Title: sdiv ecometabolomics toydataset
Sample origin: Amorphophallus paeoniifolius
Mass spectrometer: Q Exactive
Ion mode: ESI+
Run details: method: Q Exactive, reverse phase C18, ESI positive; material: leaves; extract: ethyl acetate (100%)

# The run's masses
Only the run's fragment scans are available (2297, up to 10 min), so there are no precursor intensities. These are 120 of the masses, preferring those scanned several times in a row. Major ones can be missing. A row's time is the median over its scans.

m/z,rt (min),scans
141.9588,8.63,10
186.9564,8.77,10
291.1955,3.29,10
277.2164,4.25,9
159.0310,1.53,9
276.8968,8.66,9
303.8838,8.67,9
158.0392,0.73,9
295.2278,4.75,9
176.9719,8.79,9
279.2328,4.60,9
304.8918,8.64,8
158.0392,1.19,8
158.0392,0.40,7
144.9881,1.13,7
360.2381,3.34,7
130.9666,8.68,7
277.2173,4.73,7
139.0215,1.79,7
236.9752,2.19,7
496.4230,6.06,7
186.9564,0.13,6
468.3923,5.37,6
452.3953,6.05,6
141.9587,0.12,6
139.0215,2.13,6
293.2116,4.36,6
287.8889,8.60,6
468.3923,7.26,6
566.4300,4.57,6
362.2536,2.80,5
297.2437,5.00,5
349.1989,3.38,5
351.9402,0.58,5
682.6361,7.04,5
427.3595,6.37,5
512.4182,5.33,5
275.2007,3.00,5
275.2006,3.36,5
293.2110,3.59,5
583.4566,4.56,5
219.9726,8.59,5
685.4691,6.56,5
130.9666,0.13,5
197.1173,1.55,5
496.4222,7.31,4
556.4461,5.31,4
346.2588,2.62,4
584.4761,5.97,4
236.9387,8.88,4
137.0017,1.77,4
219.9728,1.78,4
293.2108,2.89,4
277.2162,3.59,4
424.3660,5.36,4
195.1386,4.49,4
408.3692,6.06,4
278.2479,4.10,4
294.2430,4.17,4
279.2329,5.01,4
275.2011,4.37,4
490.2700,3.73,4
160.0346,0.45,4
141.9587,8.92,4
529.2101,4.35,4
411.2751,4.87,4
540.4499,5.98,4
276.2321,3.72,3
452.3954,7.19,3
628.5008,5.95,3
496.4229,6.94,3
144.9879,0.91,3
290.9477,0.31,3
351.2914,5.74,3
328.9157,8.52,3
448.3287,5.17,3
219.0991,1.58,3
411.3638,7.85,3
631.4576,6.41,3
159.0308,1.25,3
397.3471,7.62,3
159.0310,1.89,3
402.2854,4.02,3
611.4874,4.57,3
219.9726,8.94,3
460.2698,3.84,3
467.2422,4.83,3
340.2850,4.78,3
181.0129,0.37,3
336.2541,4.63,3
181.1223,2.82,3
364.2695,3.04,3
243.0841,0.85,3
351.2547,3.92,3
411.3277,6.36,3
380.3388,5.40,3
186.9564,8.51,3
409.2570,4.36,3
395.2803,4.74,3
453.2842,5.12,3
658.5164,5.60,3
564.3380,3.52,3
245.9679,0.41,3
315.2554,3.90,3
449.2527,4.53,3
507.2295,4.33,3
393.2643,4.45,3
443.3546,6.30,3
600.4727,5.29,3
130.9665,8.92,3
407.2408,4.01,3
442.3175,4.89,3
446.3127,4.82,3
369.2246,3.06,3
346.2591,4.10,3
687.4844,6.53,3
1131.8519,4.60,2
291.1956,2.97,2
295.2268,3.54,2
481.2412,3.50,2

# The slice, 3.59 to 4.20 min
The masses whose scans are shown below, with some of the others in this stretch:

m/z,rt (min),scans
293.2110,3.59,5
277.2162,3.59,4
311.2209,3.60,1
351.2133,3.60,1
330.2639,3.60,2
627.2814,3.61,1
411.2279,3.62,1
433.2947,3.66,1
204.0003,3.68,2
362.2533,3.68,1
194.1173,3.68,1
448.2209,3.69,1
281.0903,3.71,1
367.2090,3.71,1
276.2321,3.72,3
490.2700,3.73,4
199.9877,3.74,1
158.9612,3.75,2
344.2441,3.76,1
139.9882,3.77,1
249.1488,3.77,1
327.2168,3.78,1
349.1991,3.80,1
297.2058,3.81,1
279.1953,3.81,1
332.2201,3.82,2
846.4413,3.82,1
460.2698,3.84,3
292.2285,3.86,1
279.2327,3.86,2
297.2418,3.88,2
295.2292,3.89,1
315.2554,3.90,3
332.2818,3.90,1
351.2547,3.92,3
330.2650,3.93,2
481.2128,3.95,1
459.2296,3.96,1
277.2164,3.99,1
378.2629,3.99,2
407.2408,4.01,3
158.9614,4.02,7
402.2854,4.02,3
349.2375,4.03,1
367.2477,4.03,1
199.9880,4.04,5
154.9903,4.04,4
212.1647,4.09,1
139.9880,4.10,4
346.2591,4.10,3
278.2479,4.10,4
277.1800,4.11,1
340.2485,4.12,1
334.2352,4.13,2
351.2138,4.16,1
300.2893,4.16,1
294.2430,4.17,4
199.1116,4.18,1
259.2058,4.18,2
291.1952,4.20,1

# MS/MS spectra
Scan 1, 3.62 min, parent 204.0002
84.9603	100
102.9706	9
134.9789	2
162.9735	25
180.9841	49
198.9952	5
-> Likely inorganic or metal-containing ion.

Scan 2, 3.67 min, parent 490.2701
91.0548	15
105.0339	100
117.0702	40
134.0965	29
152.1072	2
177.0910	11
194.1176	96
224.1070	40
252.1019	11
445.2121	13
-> Best ion formula, uncertain: C29H36N3O4+.
Peaks:
- 445.2121: C27H29N2O4+ (C2H7N lost)
- 252.1019: C16H14NO2+
- 224.1070: C15H14NO+
- 194.1176: C11H16NO2+
- 177.0910: C11H13O2+
- 134.0965: C9H12N+
- 117.0702: C9H9+
- 105.0339: C7H5O+
- 91.0548: C7H7+

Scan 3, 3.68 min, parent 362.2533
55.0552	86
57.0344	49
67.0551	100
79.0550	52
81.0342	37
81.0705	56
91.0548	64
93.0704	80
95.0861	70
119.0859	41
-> Likely formula C18H32O6 ([M+NH4]+, ion C18H36NO6+).
Peaks:
- 119.0859: C9H11+
- 95.0861: C7H11+
- 93.0704: C7H9+
- 91.0548: C7H7+
- 81.0705: C6H9+
- 81.0342: C5H5O+
- 79.0550: C6H7+
- 67.0551: C5H7+
- 57.0344: C3H5O+
- 55.0552: C4H7+

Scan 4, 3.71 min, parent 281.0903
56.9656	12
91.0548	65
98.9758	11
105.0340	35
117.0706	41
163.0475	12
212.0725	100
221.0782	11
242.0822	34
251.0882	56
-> Low-mass fragments fit 117.0706 C9H9+, 91.0548 C7H7+.

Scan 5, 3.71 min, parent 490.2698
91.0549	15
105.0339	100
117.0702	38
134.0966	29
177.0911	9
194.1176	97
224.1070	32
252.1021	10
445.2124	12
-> Best ion formula, uncertain: C29H36N3O4+.
Peaks:
- 445.2124: C27H29N2O4+ (C2H7N lost)
- 252.1021: C16H14NO2+
- 224.1070: C15H14NO+
- 194.1176: C11H16NO2+
- 177.0911: C11H13O2+
- 134.0966: C9H12N+
- 117.0702: C9H9+
- 105.0339: C7H5O+
- 91.0549: C7H7+

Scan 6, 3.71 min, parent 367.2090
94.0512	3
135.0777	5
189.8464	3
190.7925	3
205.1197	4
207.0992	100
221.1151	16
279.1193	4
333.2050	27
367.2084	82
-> Comes out with scan 3, and together they fit one molecule, C18H32O6, as [M+NH4]+ there and [M+Na]+ here. So this ion is probably C18H32NaO6+.
Peaks:
- 367.2084: C18H32NaO6+ precursor
- 221.1151: C11H18NaO3+
- 207.0992: C10H16NaO3+
- 205.1197: C11H18NaO2+
- 135.0777: C7H12NaO+
Structure candidates for C18H32O6 [M+Na]+, most likely first:
- CCCCCC(OO)C1CC(C=CCCCCCCC(=O)O)OO1 (in silico) 0.14
- none of these 0.86

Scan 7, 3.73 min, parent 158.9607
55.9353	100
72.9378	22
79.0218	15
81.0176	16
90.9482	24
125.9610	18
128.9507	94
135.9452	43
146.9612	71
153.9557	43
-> Likely inorganic or metal-containing ion.

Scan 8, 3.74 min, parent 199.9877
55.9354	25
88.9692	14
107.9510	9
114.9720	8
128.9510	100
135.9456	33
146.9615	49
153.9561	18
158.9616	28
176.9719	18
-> Likely inorganic or metal-containing ion.

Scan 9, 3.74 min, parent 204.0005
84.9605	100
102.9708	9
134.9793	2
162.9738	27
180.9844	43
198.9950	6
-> Likely inorganic or metal-containing ion.

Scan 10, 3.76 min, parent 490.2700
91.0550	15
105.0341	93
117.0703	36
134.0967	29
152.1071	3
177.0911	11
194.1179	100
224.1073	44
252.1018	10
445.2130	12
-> Best ion formula, uncertain: C29H36N3O4+.
Peaks:
- 445.2130: C27H29N2O4+ (C2H7N lost)
- 252.1018: C16H14NO2+
- 224.1073: C15H14NO+
- 194.1179: C11H16NO2+
- 177.0911: C11H13O2+
- 134.0967: C9H12N+
- 117.0703: C9H9+
- 105.0341: C7H5O+
- 91.0550: C7H7+

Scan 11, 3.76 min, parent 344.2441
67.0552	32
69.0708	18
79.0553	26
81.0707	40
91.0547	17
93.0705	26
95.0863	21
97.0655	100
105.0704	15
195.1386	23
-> Likely formula C18H30O5 ([M+NH4]+, ion C18H34NO5+).
Peaks:
- 195.1386: C12H19O2+
- 105.0704: C8H9+
- 97.0655: C6H9O+
- 95.0863: C7H11+
- 93.0705: C7H9+
- 91.0547: C7H7+
- 81.0707: C6H9+
- 79.0553: C6H7+
- 69.0708: C5H9+
- 67.0552: C5H7+

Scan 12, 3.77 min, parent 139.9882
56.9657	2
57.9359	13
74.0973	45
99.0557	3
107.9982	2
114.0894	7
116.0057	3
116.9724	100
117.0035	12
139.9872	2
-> Likely inorganic or metal-containing ion. This scan alone may not settle the call.

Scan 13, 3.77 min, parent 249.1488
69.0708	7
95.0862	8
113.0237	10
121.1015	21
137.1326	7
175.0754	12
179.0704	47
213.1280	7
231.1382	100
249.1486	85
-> Likely formula C15H20O3 ([M+H]+, ion C15H21O3+).
Peaks:
- 249.1486: C15H21O3+ precursor
- 231.1382: C15H19O2+ (H2O lost)
- 213.1280: C15H17O+ (2 H2O lost)
- 179.0704: C10H11O3+ (C5H10 lost)
- 175.0754: C11H11O2+ (C4H10O lost)
- 137.1326: C10H17+
- 121.1015: C9H13+
- 113.0237: C5H5O3+
- 95.0862: C7H11+
- 69.0708: C5H9+

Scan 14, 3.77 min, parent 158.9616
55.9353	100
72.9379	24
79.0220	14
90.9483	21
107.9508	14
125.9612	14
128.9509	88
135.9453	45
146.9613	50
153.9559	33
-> Likely salt cluster ion.

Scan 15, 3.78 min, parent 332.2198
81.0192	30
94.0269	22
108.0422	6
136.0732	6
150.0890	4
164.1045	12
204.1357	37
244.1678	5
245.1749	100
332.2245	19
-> Tentative formulas, best first: C15H30N3O5+ 0.11.

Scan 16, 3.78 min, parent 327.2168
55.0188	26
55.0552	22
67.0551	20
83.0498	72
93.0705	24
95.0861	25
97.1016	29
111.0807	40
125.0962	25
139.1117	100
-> Appears at about the same time as scan 11, and together they fit one molecule, C18H30O5, as [M+NH4]+ there and [M+H]+ here. So this ion is probably C18H31O5+.
Peaks:
- 139.1117: C9H15O+
- 125.0962: C8H13O+
- 111.0807: C7H11O+
- 97.1016: C7H13+
- 95.0861: C7H11+
- 93.0705: C7H9+
- 83.0498: C5H7O+
- 67.0551: C5H7+
- 55.0552: C4H7+
- 55.0188: C3H3O+

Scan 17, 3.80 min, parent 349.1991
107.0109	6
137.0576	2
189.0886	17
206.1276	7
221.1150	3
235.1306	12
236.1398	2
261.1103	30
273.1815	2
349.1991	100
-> Elutes with scan 11, and together they fit one molecule, C18H30O5, as [M+NH4]+ there and [M+Na]+ here. Going by this scan only: Best ion formula, uncertain: C20H29O5+. This scan alone may not settle the call.

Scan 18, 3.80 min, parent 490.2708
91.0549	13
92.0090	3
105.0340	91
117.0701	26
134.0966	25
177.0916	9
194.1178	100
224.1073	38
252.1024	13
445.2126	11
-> Best ion formula, uncertain: C29H36N3O4+.
Peaks:
- 445.2126: C27H29N2O4+ (C2H7N lost)
- 252.1024: C16H14NO2+
- 224.1073: C15H14NO+
- 194.1178: C11H16NO2+
- 177.0916: C11H13O2+
- 134.0966: C9H12N+
- 117.0701: C9H9+
- 105.0340: C7H5O+
- 91.0549: C7H7+

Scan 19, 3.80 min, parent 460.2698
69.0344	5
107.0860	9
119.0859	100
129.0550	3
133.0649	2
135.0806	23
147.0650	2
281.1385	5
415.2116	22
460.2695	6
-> Neutral losses: C2H7N to 415.2116. Low-mass fragments fit 107.0860 C8H11+. Tentative formulas, best first: C26H38NO6+ 0.40. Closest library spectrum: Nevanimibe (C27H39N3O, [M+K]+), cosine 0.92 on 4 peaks; too weak to name it.

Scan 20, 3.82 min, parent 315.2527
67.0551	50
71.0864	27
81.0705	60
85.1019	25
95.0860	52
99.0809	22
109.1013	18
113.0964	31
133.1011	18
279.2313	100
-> Likely formula C18H34O4 ([M+H]+, ion C18H35O4+). Likely class: Fatty Acyls.
Peaks:
- 279.2313: C18H31O2+ (2 H2O lost)
- 133.1011: C10H13+
- 113.0964: C7H13O+
- 109.1013: C8H13+
- 99.0809: C6H11O+
- 95.0860: C7H11+
- 85.1019: C6H13+
- 81.0705: C6H9+
- 71.0864: C5H11+
- 67.0551: C5H7+

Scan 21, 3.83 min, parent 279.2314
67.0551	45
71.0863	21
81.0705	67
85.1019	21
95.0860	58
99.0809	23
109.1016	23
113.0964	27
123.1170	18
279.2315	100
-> Appears at about the same time as scan 20, and together they fit one molecule, C18H34O4, as [M+H]+ there and [M+H-2H2O]+ here. So this ion is probably C18H31O2+.
Peaks:
- 279.2315: C18H31O2+ precursor
- 123.1170: C9H15+
- 113.0964: C7H13O+
- 109.1016: C8H13+
- 99.0809: C6H11O+
- 95.0860: C7H11+
- 85.1019: C6H13+
- 81.0705: C6H9+
- 71.0863: C5H11+
- 67.0551: C5H7+

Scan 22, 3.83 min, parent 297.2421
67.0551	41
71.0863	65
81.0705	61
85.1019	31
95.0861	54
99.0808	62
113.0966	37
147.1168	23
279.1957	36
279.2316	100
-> Ion formula C18H33O3+; adduct and structure open.
Peaks:
- 279.2316: C18H31O2+ (H2O lost)
- 147.1168: C11H15+
- 113.0966: C7H13O+
- 99.0808: C6H11O+
- 95.0861: C7H11+
- 85.1019: C6H13+
- 81.0705: C6H9+
- 71.0863: C5H11+
- 67.0551: C5H7+

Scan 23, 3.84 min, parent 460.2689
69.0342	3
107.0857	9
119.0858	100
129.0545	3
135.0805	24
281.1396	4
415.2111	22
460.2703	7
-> Neutral losses: C2H7N to 415.2111. Tentative formulas, best first: C26H38NO6+ 0.38. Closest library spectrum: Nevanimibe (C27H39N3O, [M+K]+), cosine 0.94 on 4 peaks; too weak to name it.

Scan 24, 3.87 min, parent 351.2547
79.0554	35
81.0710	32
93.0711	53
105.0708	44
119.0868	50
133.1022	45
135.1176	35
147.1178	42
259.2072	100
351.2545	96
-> Likely formula C21H34O4 ([M+H]+, ion C21H35O4+).
Peaks:
- 351.2545: C21H35O4+ precursor
- 259.2072: C18H27O+ (C3H8O3 lost)
- 147.1178: C11H15+
- 135.1176: C10H15+
- 133.1022: C10H13+
- 119.0868: C9H11+
- 105.0708: C8H9+
- 93.0711: C7H9+
- 81.0710: C6H9+
- 79.0554: C6H7+

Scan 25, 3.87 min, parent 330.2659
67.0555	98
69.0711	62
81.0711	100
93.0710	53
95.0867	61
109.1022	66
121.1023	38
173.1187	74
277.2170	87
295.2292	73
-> Likely formula C18H32O4 ([M+NH4]+, ion C18H36NO4+). This scan alone may not settle the call.
Peaks:
- 295.2292: C18H31O3+ (H2O + NH3 lost)
- 277.2170: C18H29O2+ (2 H2O + NH3 lost)
- 173.1187: C9H17O3+
- 121.1023: C9H13+
- 109.1022: C8H13+
- 95.0867: C7H11+
- 93.0710: C7H9+
- 81.0711: C6H9+
- 69.0711: C5H9+
- 67.0555: C5H7+

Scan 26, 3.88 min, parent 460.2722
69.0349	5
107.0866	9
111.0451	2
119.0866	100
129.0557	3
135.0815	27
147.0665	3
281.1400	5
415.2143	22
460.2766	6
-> Best ion formula, uncertain: C26H38NO6+. This scan alone may not settle the call.
Peaks:
- 460.2766: C26H38NO6+ precursor
- 415.2143: C24H31O6+ (C2H7N lost)
- 281.1400: C15H21O5+
- 135.0815: C9H11O+
- 119.0866: C9H11+
- 107.0866: C8H11+
- 69.0349: C4H5O+

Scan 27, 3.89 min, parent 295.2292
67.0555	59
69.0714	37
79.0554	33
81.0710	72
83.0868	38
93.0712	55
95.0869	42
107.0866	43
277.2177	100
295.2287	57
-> Comes out with scan 25, and together they fit one molecule, C18H32O4, as [M+NH4]+ there and [M+H-H2O]+ here. The ion is then C18H31O3+.
Peaks:
- 295.2287: C18H31O3+ precursor
- 277.2177: C18H29O2+ (H2O lost)
- 107.0866: C8H11+
- 95.0869: C7H11+
- 93.0712: C7H9+
- 83.0868: C6H11+
- 81.0710: C6H9+
- 79.0554: C6H7+
- 69.0714: C5H9+
- 67.0555: C5H7+

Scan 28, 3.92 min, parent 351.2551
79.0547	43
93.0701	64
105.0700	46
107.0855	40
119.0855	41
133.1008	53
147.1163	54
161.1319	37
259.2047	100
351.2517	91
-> Likely formula C21H34O4 ([M+H]+, ion C21H35O4+).
Peaks:
- 351.2517: C21H35O4+ precursor
- 259.2047: C18H27O+ (C3H8O3 lost)
- 161.1319: C12H17+
- 147.1163: C11H15+
- 133.1008: C10H13+
- 119.0855: C9H11+
- 107.0855: C8H11+
- 105.0700: C8H9+
- 93.0701: C7H9+
- 79.0547: C6H7+

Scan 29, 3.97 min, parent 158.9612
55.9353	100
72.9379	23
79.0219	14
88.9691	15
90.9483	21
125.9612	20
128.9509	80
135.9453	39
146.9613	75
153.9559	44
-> Likely inorganic or metal-containing ion.

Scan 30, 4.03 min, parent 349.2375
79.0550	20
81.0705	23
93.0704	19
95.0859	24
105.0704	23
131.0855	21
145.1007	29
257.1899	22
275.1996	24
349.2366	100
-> A weak lead: MG 18:4;O, C21H34O5, [M+H-H2O]+.
Peaks:
- 349.2366: C21H33O4+ precursor
- 275.1996: C18H27O2+ (C3H6O2 lost)
- 257.1899: C18H25O+ (C3H8O3 lost)
- 145.1007: C11H13+
- 131.0855: C10H11+
- 105.0704: C8H9+
- 95.0859: C7H11+
- 93.0704: C7H9+
- 81.0705: C6H9+
- 79.0550: C6H7+

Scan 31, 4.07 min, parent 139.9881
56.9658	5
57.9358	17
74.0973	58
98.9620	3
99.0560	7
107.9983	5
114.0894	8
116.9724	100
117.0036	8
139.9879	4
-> Likely inorganic or metal-containing ion. This scan alone may not settle the call.

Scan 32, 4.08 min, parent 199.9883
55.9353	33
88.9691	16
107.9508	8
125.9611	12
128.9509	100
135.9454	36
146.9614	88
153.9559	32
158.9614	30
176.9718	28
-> Likely inorganic or metal-containing ion.

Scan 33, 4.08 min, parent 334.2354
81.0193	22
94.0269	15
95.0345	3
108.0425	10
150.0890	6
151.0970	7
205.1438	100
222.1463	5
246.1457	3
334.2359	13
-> Tentative formulas, best first: C15H32N3O5+ 0.22.

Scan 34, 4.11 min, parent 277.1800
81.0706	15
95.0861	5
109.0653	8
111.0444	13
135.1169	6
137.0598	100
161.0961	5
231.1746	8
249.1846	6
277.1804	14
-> Ion formula C17H25O3+; adduct and structure open. This scan alone may not settle the call.
Peaks:
- 277.1804: C17H25O3+ precursor
- 249.1846: C16H25O2+ (CO lost)
- 231.1746: C16H23O+ (CH2O2 lost)
- 161.0961: C11H13O+
- 137.0598: C8H9O2+
- 135.1169: C10H15+
- 111.0444: C6H7O2+
- 109.0653: C7H9O+
- 95.0861: C7H11+
- 81.0706: C6H9+

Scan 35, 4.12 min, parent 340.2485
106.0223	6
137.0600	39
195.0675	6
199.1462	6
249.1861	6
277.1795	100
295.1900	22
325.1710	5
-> Best ion formula, uncertain: C19H34NO4+.
Peaks:
- 295.1900: C17H27O4+ (C2H7N lost)
- 277.1795: C17H25O3+
- 249.1861: C16H25O2+ (C3H9NO2 lost)
- 137.0600: C8H9O2+

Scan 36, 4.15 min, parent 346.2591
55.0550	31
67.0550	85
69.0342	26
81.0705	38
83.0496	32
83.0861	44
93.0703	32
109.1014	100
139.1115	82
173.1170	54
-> Likely formula C18H32O5 ([M+NH4]+, ion C18H36NO5+).
Peaks:
- 173.1170: C9H17O3+
- 139.1115: C9H15O+
- 109.1014: C8H13+
- 93.0703: C7H9+
- 83.0861: C6H11+
- 83.0496: C5H7O+
- 81.0705: C6H9+
- 69.0342: C4H5O+
- 67.0550: C5H7+
- 55.0550: C4H7+

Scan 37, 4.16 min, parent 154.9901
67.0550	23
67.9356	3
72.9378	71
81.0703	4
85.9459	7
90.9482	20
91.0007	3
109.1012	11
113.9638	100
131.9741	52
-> Likely inorganic or metal-containing ion.

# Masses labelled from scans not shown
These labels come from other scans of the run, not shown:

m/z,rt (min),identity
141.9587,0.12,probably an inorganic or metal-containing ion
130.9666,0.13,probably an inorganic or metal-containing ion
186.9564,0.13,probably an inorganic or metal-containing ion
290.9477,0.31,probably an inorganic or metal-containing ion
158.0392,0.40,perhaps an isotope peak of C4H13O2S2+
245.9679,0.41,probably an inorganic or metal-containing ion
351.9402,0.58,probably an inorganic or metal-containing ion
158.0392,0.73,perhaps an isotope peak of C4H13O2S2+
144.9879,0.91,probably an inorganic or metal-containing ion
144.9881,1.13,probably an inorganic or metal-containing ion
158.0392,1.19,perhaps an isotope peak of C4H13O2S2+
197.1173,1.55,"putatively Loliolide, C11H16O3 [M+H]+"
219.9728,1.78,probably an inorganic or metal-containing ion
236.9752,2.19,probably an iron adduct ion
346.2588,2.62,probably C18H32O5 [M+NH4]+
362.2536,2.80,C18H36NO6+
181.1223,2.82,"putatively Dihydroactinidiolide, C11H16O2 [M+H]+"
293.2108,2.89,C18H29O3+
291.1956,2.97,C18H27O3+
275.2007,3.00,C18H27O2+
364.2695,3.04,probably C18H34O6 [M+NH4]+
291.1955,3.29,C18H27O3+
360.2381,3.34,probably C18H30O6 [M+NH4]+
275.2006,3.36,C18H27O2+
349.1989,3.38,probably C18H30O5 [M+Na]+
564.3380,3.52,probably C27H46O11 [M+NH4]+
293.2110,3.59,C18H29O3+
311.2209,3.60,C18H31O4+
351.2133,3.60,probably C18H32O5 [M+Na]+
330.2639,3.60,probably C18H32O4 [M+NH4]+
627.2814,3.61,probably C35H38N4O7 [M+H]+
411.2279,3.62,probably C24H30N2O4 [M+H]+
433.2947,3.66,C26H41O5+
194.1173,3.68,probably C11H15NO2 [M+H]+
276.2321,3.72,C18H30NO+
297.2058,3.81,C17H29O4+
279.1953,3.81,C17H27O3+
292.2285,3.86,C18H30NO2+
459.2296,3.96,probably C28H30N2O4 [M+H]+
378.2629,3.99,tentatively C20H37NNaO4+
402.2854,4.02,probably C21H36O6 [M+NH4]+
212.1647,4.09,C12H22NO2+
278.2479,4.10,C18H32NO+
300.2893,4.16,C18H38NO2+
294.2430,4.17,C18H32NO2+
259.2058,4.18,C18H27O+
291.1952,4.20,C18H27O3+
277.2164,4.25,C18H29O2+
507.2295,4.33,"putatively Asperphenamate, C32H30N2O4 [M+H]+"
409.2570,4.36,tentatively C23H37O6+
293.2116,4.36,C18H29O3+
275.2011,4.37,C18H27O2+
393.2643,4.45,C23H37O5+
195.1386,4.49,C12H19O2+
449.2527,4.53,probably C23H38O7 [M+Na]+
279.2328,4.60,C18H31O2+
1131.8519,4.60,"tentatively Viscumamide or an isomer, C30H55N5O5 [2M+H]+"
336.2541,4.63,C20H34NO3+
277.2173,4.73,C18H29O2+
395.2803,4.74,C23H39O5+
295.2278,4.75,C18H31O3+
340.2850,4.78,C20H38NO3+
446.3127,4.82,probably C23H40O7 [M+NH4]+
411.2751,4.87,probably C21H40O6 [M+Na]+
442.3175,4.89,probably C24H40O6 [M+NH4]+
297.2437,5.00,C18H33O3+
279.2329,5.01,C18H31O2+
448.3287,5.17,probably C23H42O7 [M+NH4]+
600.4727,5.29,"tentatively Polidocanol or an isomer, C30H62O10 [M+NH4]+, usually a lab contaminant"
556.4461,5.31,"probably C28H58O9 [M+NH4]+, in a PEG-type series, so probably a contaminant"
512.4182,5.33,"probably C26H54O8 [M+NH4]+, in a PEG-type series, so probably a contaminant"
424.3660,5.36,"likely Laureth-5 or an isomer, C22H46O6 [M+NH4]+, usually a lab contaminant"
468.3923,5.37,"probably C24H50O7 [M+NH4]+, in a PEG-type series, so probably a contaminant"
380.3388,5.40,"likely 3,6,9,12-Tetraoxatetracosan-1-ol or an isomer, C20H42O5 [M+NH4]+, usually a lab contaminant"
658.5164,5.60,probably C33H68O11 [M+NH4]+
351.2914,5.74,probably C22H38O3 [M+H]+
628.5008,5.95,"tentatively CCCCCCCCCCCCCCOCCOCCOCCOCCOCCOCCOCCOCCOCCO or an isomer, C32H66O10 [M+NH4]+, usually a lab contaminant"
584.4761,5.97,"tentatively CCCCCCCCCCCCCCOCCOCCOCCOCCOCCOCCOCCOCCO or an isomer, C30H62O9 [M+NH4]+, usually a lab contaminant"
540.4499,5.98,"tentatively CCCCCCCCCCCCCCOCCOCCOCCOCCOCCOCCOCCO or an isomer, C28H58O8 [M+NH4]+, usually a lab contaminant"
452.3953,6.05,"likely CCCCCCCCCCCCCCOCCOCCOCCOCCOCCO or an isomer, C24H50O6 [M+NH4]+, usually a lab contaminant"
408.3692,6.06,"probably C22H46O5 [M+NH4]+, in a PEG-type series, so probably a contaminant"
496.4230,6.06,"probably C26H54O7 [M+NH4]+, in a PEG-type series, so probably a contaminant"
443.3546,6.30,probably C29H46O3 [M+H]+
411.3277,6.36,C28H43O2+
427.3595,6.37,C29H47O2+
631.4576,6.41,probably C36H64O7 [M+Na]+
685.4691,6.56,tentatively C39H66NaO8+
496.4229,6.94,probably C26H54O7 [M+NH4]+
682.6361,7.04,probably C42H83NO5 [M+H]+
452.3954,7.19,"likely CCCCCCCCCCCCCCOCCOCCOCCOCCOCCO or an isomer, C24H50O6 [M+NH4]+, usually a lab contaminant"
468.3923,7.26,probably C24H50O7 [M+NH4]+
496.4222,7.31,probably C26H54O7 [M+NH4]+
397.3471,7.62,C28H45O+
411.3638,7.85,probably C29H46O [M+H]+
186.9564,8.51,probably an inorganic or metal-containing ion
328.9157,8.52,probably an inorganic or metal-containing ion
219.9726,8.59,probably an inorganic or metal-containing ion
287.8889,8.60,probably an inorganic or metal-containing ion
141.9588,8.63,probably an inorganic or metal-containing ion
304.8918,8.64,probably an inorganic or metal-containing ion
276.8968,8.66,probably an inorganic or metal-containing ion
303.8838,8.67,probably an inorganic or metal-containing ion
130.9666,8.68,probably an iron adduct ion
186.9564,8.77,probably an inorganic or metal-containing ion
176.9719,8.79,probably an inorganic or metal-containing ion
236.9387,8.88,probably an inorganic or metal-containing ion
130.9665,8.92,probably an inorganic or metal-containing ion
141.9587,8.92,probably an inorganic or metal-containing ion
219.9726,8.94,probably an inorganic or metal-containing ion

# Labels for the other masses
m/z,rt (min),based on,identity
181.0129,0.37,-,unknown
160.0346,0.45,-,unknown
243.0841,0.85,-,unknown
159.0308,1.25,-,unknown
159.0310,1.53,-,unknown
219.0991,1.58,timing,probably [M+Na]+ of the molecule that gives 197.1173 (putatively Loliolide)
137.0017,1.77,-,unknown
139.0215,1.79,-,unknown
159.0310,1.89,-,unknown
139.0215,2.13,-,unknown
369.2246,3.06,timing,probably [M+Na]+ of the molecule that gives 364.2695 (C18H34O6)
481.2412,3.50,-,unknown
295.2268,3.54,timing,probably [M+H-H2O]+ of the molecule that gives 330.2639 (C18H32O4)
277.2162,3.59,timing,probably [M+H-2H2O]+ of the molecule that gives 330.2639 (C18H32O4)
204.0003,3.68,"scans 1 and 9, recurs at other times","probably an inorganic or metal-containing ion (perhaps background, or a peak's tail)"
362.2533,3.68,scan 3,probably C18H32O6 [M+NH4]+
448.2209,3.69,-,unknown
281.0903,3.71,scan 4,unknown
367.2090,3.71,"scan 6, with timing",probably [M+Na]+ of the molecule that gives 362.2533 (C18H32O6)
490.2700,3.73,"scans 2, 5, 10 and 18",tentatively C29H36N3O4+
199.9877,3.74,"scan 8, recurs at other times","probably an inorganic or metal-containing ion (perhaps background, or a peak's tail)"
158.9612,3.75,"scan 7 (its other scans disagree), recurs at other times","probably an inorganic or metal-containing ion (perhaps background, or a peak's tail)"
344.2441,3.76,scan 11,probably C18H30O5 [M+NH4]+
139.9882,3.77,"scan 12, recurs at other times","probably an inorganic or metal-containing ion (perhaps background, or a peak's tail)"
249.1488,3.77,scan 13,probably C15H20O3 [M+H]+
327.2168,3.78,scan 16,tentatively C18H31O5+
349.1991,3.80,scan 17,tentatively C20H29O5+
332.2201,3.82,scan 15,unknown
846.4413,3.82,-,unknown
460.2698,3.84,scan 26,tentatively C26H38NO6+
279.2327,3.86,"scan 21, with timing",probably [M+H-2H2O]+ of the molecule that gives 315.2554 (C18H34O4)
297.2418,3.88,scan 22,C18H33O3+
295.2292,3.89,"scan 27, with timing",probably [M+H-H2O]+ of the molecule that gives 330.2650 (C18H32O4)
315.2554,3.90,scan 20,probably C18H34O4 [M+H]+
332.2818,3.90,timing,probably [M+NH4]+ of the molecule that gives 315.2554 (C18H34O4)
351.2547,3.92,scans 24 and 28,probably C21H34O4 [M+H]+
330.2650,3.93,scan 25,probably C18H32O4 [M+NH4]+
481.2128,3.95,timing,probably [M+Na]+ of the molecule that gives 459.2296 (C28H30N2O4)
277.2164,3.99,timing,probably [M+H-2H2O]+ of the molecule that gives 330.2650 (C18H32O4)
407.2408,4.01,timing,probably [M+Na]+ of the molecule that gives 402.2854 (C21H36O6)
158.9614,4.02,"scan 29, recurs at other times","probably an inorganic or metal-containing ion (perhaps background, or a peak's tail)"
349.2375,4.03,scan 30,"tentatively MG 18:4;O, C21H34O5 [M+H-H2O]+"
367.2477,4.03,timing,probably [M+H]+ of the molecule that gives 349.2375 (tentatively MG 18:4;O)
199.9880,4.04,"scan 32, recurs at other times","probably an inorganic or metal-containing ion (perhaps background, or a peak's tail)"
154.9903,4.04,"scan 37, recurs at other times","probably an inorganic or metal-containing ion (perhaps background, or a peak's tail)"
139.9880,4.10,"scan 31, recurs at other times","probably an inorganic or metal-containing ion (perhaps background, or a peak's tail)"
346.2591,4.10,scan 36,probably C18H32O5 [M+NH4]+
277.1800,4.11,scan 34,probably C17H25O3+
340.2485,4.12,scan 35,tentatively C19H34NO4+
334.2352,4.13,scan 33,unknown
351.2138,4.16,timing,probably [M+Na]+ of the molecule that gives 346.2591 (C18H32O5)
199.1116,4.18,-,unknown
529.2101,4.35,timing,probably [M+Na]+ of the molecule that gives 507.2295 (putatively Asperphenamate)
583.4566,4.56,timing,probably [M+NH4]+ of the molecule that gives 1131.8519 (tentatively Viscumamide or an isomer)
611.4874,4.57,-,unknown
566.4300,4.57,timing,probably [M+H]+ of the molecule that gives 1131.8519 (tentatively Viscumamide or an isomer)
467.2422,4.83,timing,probably [M+K]+ of the molecule that gives 446.3127 (C23H40O7)
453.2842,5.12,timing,probably [M+Na]+ of the molecule that gives 448.3287 (C23H42O7)
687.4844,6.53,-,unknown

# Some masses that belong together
- At 1.55 min, 2 masses probably come from one molecule, putatively Loliolide (C11H16O3): 197.1173 [M+H]+ and 219.0991 [M+Na]+.
- At 3.04 min, 2 masses probably come from one molecule, C18H34O6: 364.2695 [M+NH4]+ and 369.2246 [M+Na]+.
- At 3.60 min, 3 masses probably come from one molecule, C18H32O4: 330.2639 [M+NH4]+, 295.2268 [M+H-H2O]+ and 277.2162 [M+H-2H2O]+.
- At 3.68 min, 2 masses probably come from one molecule, C18H32O6: 362.2533 [M+NH4]+ and 367.2090 [M+Na]+.
- At 3.90 min, 3 masses probably come from one molecule, C18H34O4: 315.2554 [M+H]+, 332.2818 [M+NH4]+ and 279.2327 [M+H-2H2O]+.
- At 3.93 min, 3 masses probably come from one molecule, C18H32O4: 330.2650 [M+NH4]+, 295.2292 [M+H-H2O]+ and 277.2164 [M+H-2H2O]+.
- At 3.96 min, 2 masses probably come from one molecule, C28H30N2O4: 459.2296 [M+H]+ and 481.2128 [M+Na]+.
- At 4.02 min, 2 masses probably come from one molecule, C21H36O6: 402.2854 [M+NH4]+ and 407.2408 [M+Na]+.
- At 4.03 min, 2 masses probably come from one molecule, tentatively MG 18:4;O (C21H34O5): 349.2375 [M+H-H2O]+ and 367.2477 [M+H]+.
- At 4.10 min, 2 masses probably come from one molecule, C18H32O5: 346.2591 [M+NH4]+ and 351.2138 [M+Na]+.
- At 4.33 min, 2 masses probably come from one molecule, putatively Asperphenamate (C32H30N2O4): 507.2295 [M+H]+ and 529.2101 [M+Na]+.
- At 4.60 min, 3 masses probably come from one molecule, tentatively Viscumamide or an isomer (C30H55N5O5): 1131.8519 [2M+H]+, 566.4300 [M+H]+ and 583.4566 [M+NH4]+.
- At 4.82 min, 2 masses probably come from one molecule, C23H40O7: 446.3127 [M+NH4]+ and 467.2422 [M+K]+.
- At 5.17 min, 2 masses probably come from one molecule, C23H42O7: 448.3287 [M+NH4]+ and 453.2842 [M+Na]+.